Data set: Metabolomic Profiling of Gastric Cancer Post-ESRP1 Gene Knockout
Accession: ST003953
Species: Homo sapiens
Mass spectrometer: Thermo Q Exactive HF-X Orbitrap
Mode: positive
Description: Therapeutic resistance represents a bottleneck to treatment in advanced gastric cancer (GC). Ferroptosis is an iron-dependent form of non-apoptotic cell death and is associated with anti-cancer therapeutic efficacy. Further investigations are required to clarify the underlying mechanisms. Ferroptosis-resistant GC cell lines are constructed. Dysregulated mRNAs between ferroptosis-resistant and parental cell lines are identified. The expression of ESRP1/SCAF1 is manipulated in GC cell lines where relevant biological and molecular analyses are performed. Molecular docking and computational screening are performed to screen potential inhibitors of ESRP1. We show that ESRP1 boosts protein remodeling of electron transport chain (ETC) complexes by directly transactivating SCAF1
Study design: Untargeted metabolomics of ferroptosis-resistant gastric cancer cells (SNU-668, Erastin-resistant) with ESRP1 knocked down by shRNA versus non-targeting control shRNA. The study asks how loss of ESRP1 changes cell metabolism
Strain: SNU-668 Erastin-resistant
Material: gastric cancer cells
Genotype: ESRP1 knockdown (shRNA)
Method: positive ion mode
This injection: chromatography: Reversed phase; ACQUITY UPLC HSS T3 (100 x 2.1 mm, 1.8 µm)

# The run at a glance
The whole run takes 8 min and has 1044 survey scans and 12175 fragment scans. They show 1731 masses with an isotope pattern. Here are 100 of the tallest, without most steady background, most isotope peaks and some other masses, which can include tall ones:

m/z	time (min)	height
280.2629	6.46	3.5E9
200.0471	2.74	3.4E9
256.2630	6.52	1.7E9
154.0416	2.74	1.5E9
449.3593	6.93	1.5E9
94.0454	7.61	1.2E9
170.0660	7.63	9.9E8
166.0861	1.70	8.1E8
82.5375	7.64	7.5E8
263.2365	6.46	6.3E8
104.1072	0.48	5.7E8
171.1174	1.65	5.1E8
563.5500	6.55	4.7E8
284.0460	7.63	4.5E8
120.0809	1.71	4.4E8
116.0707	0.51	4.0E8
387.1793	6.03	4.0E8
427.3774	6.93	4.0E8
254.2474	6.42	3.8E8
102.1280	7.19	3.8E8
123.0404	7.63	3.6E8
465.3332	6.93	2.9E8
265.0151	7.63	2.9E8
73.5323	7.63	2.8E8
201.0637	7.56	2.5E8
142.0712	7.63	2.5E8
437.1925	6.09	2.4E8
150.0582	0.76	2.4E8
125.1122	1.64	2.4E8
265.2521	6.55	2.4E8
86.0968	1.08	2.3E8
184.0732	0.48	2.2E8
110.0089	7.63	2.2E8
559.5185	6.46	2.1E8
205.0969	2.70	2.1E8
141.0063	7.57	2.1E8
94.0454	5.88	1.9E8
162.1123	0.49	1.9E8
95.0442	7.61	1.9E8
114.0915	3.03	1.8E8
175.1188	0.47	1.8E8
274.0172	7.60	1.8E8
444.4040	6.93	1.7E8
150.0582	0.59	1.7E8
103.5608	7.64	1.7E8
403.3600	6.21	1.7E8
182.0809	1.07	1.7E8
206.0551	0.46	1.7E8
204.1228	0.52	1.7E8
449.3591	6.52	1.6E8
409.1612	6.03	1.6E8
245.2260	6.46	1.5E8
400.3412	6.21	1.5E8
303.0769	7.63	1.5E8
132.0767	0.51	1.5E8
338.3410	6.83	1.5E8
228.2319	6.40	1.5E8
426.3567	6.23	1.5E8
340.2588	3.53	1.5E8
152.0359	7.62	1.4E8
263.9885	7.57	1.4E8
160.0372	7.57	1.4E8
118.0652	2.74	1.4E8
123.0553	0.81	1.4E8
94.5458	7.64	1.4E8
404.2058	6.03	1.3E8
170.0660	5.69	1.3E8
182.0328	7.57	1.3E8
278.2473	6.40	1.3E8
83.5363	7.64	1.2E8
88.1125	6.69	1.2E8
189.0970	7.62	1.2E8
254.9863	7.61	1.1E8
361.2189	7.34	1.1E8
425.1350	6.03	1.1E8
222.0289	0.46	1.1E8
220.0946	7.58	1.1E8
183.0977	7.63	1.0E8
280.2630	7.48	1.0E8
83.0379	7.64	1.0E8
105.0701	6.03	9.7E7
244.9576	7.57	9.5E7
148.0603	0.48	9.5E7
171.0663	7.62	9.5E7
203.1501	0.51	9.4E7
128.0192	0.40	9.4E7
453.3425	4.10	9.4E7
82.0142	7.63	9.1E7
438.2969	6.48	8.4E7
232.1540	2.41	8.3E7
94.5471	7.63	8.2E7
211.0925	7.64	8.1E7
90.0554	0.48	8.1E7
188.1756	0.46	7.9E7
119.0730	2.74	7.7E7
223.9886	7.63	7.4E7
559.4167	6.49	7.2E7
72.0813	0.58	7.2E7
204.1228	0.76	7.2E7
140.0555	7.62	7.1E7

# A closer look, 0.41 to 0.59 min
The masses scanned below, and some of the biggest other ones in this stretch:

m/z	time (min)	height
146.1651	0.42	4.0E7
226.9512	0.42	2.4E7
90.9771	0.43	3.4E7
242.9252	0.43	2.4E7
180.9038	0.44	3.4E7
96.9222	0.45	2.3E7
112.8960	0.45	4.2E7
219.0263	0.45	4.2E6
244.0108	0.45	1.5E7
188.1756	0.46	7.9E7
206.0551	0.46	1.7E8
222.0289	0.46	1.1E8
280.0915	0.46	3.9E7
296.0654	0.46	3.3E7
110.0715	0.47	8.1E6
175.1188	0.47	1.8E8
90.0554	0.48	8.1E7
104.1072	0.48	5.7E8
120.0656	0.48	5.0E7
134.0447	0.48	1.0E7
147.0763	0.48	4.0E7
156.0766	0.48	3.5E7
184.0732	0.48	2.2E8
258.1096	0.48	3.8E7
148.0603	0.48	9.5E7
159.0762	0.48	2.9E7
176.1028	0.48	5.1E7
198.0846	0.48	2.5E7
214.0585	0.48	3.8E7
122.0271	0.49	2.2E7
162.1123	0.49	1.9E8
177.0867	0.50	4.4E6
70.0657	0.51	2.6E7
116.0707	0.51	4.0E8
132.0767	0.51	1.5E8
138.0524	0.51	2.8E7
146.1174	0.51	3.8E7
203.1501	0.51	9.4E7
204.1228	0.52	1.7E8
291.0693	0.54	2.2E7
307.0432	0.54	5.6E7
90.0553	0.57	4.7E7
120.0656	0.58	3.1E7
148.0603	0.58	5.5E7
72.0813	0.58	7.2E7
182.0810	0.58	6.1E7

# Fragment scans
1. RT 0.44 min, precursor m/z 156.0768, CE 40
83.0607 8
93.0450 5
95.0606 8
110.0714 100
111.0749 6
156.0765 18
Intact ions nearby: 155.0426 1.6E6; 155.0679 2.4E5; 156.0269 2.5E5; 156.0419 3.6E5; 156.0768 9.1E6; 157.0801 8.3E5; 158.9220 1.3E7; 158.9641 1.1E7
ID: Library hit: histidine; C6H9N3O2; [M+H]+; NC(Cc1cnc[nH]1)C(=O)O. Stereochemistry is not determined.

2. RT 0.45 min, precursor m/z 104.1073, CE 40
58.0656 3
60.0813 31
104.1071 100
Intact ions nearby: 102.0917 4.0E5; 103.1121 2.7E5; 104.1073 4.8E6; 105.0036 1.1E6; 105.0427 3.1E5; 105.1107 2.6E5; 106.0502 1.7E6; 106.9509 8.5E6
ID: Fragments: 60.0813 C3H10N+, 58.0656 C3H8N+. Ion formula C5H14NO+; adduct and structure open. Possibly formed in the source. (p = 1.00)

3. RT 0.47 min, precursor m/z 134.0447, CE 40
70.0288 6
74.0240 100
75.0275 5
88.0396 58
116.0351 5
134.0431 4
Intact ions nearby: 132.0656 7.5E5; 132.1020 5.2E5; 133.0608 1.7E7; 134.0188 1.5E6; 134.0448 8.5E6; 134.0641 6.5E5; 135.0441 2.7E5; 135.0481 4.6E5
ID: [M+H]+ of C4H7NO4: Aspartic acid, NC(CC(=O)O)C(=O)O. (p = 0.97). Class: Carboxylic acids and derivatives.
Candidates for C4H7NO4 [M+H]+, with the chance of each: 97% Aspartic acid, NC(CC(=O)O)C(=O)O | 3% none of these

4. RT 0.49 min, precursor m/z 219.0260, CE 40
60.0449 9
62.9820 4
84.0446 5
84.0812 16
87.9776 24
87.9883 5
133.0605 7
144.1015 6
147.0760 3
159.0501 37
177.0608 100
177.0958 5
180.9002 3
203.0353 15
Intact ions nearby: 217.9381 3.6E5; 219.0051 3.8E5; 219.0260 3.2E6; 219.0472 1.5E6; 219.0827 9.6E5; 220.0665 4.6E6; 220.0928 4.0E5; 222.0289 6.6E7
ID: By mass alone: 60.0449 C2H6NO+. No confident formula. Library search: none.

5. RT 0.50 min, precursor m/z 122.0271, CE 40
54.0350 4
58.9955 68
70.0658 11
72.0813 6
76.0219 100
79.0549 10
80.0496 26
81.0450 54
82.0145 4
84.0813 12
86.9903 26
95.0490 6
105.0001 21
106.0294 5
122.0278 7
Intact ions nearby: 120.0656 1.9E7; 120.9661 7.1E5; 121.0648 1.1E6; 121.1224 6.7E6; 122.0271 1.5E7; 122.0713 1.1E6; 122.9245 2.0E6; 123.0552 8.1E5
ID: Assigned ions: 86.9903 C3H3OS+, 76.0219 C2H6NS+, 58.9955 C2H3S+. [M+H]+ of C3H7NO2S: Cysteine, NC(CS)C(=O)O. (p = 0.93). Class: Carboxylic acids and derivatives.
Candidates for C3H7NO2S [M+H]+, with the chance of each: 93% Cysteine, NC(CS)C(=O)O | 7% none of these

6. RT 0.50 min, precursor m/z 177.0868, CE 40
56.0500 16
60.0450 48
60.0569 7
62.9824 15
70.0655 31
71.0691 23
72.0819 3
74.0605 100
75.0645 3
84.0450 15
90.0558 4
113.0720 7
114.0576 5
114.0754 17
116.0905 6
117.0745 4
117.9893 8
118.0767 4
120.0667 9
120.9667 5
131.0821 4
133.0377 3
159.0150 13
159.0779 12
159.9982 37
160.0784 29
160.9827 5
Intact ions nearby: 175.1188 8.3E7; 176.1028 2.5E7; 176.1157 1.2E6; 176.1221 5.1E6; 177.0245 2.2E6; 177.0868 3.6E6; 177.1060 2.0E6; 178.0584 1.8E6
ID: Ion formula probably C6H13N2O4+. (p = 0.80) Class: Carboxylic acids and derivatives. The spectrum may be mixed.
Candidates for C6H12N2O4 [M+H]+, with the chance of each: 21% Glycyl-dl-threonine, CC(O)C(NC(=O)CN)C(=O)O | 6% Ethylenediaminediacetic acid, O=C(O)CNCCNCC(=O)O | 4% 3-hydroxy-2-(methylcarbamoylamino)butanoic acid, CNC(=O)NC(C(=O)O)C(C)O | 69% none of these

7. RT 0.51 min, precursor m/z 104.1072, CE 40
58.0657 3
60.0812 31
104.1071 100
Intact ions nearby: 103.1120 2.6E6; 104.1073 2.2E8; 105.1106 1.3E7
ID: Assigned ions: 60.0812 C3H10N+, 58.0657 C3H8N+. Ion formula C5H14NO+; adduct and structure open. (p = 1.00) Class: Organonitrogen compounds. Possibly formed in the source.

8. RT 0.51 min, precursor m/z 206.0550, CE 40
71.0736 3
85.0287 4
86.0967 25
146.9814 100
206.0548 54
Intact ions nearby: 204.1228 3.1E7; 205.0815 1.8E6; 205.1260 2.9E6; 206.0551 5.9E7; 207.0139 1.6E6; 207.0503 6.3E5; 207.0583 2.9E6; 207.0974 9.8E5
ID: Mass differences fit C3H9N to 146.9814. Fragments: 146.9814 C2H5NaO4P+, 86.0967 C5H12N+. [M+Na]+ of C5H14NO4P, probably Phosphocholine, C[N+](C)(C)CCOP(=O)([O-])O. (p = 0.90).
Candidates for C5H14NO4P [M+Na]+, with the chance of each: 90% Phosphocholine, C[N+](C)(C)CCOP(=O)([O-])O | 10% none of these

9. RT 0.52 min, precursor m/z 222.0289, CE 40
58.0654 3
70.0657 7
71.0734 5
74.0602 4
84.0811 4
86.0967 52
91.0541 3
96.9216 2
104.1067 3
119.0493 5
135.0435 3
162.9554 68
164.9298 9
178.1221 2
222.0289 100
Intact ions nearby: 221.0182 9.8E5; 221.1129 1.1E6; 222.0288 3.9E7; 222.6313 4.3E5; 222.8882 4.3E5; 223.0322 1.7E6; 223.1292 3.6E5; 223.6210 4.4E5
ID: Comes out with scan 8, and the two masses fit one molecule, C5H14NO4P, as [M+Na]+ there and [M+K]+ here. Assigned product ions: 162.9554 C2H5KO4P+, 86.0967 C5H12N+, 84.0811 C5H10N+, 70.0657 C4H8N+. [M+K]+ of C5H14NO4P: Phosphocholine, C[N+](C)(C)CCOP(=O)([O-])O. (p = 0.94).
Candidates for C5H14NO4P [M+K]+, with the chance of each: 94% Phosphocholine, C[N+](C)(C)CCOP(=O)([O-])O | 6% none of these

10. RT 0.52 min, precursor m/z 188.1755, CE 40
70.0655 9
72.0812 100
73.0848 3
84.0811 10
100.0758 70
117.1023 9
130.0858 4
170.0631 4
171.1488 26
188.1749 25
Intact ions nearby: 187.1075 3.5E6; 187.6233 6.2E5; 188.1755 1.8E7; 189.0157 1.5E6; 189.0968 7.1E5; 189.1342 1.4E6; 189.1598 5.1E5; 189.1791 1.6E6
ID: Losses: H3N (ammonia) to 171.1488. [M+H]+, C9H21N3O, CC(=O)NCCCNCCCCN, N1-Acetylspermidine [level 2]

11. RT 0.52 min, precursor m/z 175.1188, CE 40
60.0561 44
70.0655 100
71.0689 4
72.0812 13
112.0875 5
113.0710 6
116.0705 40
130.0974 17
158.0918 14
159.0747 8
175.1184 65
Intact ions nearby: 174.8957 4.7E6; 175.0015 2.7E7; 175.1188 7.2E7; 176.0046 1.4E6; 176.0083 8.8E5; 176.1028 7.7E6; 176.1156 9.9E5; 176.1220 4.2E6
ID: Fragments: 116.0705 C5H10NO2+, 70.0655 C4H8N+. [M+H]+, C6H14N4O2, N=C(N)NCCCC(N)C(=O)O, Arginine [level 2]

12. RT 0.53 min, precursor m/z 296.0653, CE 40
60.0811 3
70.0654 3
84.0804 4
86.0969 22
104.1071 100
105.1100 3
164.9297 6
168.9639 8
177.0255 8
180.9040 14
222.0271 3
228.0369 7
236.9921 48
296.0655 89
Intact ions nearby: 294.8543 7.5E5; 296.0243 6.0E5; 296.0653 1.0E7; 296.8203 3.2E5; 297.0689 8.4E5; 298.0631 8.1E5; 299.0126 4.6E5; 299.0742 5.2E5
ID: Fragments: 236.9921 C5H11KO6P+, 104.1071 C5H14NO+, 86.0969 C5H12N+. [M+K]+ of C8H20NO6P: Glycero-3-phosphocholine, C[N+](C)(C)CCOP(=O)([O-])OCC(O)CO. (p = 0.92). Class: Glycerophospholipids.
Candidates for C8H20NO6P [M+K]+, with the chance of each: 92% Glycero-3-phosphocholine, C[N+](C)(C)CCOP(=O)([O-])OCC(O)CO | 8% none of these

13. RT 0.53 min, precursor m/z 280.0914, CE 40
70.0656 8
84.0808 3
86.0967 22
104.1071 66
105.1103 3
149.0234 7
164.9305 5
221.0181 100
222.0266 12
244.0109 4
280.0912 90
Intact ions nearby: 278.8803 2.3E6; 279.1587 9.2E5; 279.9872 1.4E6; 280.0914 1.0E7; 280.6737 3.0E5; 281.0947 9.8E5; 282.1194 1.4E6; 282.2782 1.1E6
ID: Comes out with scan 12, and the two masses fit one molecule, C8H20NO6P, as [M+K]+ there and [M+Na]+ here. [M+Na]+ of Glycero-3-phosphocholine (C8H20NO6P); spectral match. O(CC[N+](C)(C)C)P(=O)([O-])OCC(O)CO A positional isomer or stereoisomer could give the same spectrum. Belongs to Lipids and lipid-like molecules > Glycerophospholipids.

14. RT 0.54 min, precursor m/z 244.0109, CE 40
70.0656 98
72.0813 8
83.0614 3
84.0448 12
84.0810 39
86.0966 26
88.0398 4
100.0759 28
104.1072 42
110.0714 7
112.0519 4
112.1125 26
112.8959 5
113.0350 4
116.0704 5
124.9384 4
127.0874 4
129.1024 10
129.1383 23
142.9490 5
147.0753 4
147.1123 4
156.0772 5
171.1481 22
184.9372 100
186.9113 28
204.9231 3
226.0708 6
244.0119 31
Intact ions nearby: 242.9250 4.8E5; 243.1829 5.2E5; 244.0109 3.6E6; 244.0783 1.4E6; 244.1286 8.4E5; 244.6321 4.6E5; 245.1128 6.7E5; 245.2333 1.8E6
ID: Ion formula C5H13KNNaO4P+; adduct and structure open. This ion alone may not settle the call. (p = 0.97)

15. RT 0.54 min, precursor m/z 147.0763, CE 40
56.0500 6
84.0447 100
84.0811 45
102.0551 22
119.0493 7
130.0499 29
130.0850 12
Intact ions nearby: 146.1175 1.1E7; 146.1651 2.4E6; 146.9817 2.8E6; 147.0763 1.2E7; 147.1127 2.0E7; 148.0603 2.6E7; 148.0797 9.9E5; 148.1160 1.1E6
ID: Tentative: Glutamine (C5H10N2O3, [M+H]+), N=C(O)CCC(N)C(=O)O, or a close isomer. Belongs to Organic acids and derivatives > Carboxylic acids and derivatives.

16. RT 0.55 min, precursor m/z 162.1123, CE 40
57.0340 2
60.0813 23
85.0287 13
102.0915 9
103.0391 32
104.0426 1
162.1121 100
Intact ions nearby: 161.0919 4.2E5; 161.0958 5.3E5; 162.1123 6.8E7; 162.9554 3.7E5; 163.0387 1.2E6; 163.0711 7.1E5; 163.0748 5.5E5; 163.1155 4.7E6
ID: Fragments: 103.0391 C4H7O3+, 85.0287 C4H5O2+, 60.0813 C3H10N+. Ion formula C7H16NO3+; adduct and structure open. (p = 1.00) Class: Organonitrogen compounds.

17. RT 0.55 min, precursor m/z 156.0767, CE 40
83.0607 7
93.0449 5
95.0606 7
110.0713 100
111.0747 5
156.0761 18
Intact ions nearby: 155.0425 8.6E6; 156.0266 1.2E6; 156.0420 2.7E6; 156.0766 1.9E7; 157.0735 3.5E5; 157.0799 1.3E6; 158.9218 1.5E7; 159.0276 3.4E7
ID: Level 2: histidine | C6H9N3O2 | [M+H]+ | NC(Cc1cnc[nH]1)C(=O)O

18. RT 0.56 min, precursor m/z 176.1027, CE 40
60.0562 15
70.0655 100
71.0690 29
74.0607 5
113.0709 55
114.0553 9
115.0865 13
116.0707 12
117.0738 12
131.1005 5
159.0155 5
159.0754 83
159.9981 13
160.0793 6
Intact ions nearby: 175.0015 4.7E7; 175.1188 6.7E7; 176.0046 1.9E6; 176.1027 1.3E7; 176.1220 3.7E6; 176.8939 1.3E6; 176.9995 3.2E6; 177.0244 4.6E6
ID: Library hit: Citrulline; C6H13N3O3; [M+H]+; NC(=O)NCCCC(N)C(=O)O. Regioisomers cannot be ruled out by MS2. Belongs to Organic acids and derivatives / Carboxylic acids and derivatives.

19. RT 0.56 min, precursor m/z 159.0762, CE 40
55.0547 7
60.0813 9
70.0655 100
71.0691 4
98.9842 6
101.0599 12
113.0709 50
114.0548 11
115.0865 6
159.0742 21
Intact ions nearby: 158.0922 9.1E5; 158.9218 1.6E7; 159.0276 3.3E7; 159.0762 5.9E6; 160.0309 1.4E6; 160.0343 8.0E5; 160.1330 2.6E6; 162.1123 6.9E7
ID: Comes out with scan 18, and the two masses fit one molecule, C6H13N3O3, as [M+H]+ there and [M+H-NH3]+ here. So this ion is probably C6H11N2O3+.

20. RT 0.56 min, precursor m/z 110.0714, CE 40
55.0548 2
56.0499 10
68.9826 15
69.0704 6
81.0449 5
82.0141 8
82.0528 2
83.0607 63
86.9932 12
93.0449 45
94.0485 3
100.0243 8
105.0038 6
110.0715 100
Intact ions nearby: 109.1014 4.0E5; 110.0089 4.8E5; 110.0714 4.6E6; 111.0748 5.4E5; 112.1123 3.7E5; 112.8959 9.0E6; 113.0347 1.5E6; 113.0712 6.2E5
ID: Comes out with scan 1, whose fragments include this mass, so it may be a piece broken off in the ion source. Without that clue: Fragment formulas: 93.0449 C5H5N2+, 83.0607 C4H7N2+, 81.0449 C4H5N2+, 56.0499 C3H6N+. Ion formula C5H8N3+; adduct and structure open. Possibly formed in the source. (p = 1.00)

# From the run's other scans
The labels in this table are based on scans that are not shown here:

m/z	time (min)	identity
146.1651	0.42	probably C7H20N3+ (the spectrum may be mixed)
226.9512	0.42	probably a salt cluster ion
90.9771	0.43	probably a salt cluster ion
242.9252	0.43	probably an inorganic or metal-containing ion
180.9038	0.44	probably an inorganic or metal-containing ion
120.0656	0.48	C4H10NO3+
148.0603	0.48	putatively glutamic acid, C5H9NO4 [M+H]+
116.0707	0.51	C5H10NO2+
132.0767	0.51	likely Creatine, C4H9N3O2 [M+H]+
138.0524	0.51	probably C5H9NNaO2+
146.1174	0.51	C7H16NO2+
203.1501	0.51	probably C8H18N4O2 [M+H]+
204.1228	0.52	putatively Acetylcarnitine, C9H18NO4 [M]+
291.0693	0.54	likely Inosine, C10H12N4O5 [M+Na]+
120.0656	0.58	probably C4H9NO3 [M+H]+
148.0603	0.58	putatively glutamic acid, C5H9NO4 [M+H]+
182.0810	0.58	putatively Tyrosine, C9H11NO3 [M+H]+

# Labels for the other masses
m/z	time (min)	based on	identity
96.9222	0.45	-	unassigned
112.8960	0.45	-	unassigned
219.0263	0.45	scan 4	unassigned
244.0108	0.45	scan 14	probably C5H13KNNaO4P+
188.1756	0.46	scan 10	putatively N1-Acetylspermidine, C9H21N3O [M+H]+
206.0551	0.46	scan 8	likely Phosphocholine, C5H14NO4P [M+Na]+
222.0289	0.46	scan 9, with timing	probably [M+K]+ of the molecule that gives 206.0551 (likely Phosphocholine)
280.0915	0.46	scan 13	putatively Glycero-3-phosphocholine, C8H20NO6P [M+Na]+
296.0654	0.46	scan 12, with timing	probably [M+K]+ of the molecule that gives 280.0915 (putatively Glycero-3-phosphocholine)
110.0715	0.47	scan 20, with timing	C5H8N3+, probably an in-source fragment of the molecule that gives 156.0766 (putatively histidine)
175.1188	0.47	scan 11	putatively Arginine, C6H14N4O2 [M+H]+
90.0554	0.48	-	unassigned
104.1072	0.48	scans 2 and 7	C5H14NO+
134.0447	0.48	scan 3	Aspartic acid, C4H7NO4 [M+H]+
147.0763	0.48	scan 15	tentatively Glutamine or an isomer, C5H10N2O3 [M+H]+
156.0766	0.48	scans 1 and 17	putatively histidine, C6H9N3O2 [M+H]+
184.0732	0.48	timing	probably [M+H]+ of the molecule that gives 206.0551 (likely Phosphocholine)
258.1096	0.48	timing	probably [M+H]+ of the molecule that gives 280.0915 (putatively Glycero-3-phosphocholine)
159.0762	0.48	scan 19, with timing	probably [M+H-NH3]+ of the molecule that gives 176.1028 (putatively Citrulline)
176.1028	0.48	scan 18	putatively Citrulline, C6H13N3O3 [M+H]+
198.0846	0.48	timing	probably [M+Na]+ of the molecule that gives 176.1028 (putatively Citrulline)
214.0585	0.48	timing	probably [M+K]+ of the molecule that gives 176.1028 (putatively Citrulline)
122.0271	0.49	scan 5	Cysteine, C3H7NO2S [M+H]+
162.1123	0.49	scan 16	C7H16NO3+
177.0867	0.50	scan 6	tentatively C6H13N2O4+ (the spectrum may be mixed)
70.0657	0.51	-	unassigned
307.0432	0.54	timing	probably [M+K]+ of the molecule that gives 291.0693 (likely Inosine)
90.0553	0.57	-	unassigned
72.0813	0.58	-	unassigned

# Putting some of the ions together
- At 0.46 min, 3 masses probably come from one molecule, likely Phosphocholine (C5H14NO4P): 206.0551 [M+Na]+, 184.0732 [M+H]+ and 222.0289 [M+K]+.
- At 0.46 min, 3 masses probably come from one molecule, putatively Glycero-3-phosphocholine (C8H20NO6P): 280.0915 [M+Na]+, 258.1096 [M+H]+ and 296.0654 [M+K]+.
- At 0.48 min, 2 masses probably come from one molecule, putatively histidine (C6H9N3O2): 156.0766 [M+H]+ and 110.0715 fragment.
- At 0.48 min, 4 masses probably come from one molecule, putatively Citrulline (C6H13N3O3): 176.1028 [M+H]+, 198.0846 [M+Na]+, 214.0585 [M+K]+ and 159.0762 [M+H-NH3]+.
- At 0.54 min, 2 masses probably come from one molecule, likely Inosine (C10H12N4O5): 291.0693 [M+Na]+ and 307.0432 [M+K]+.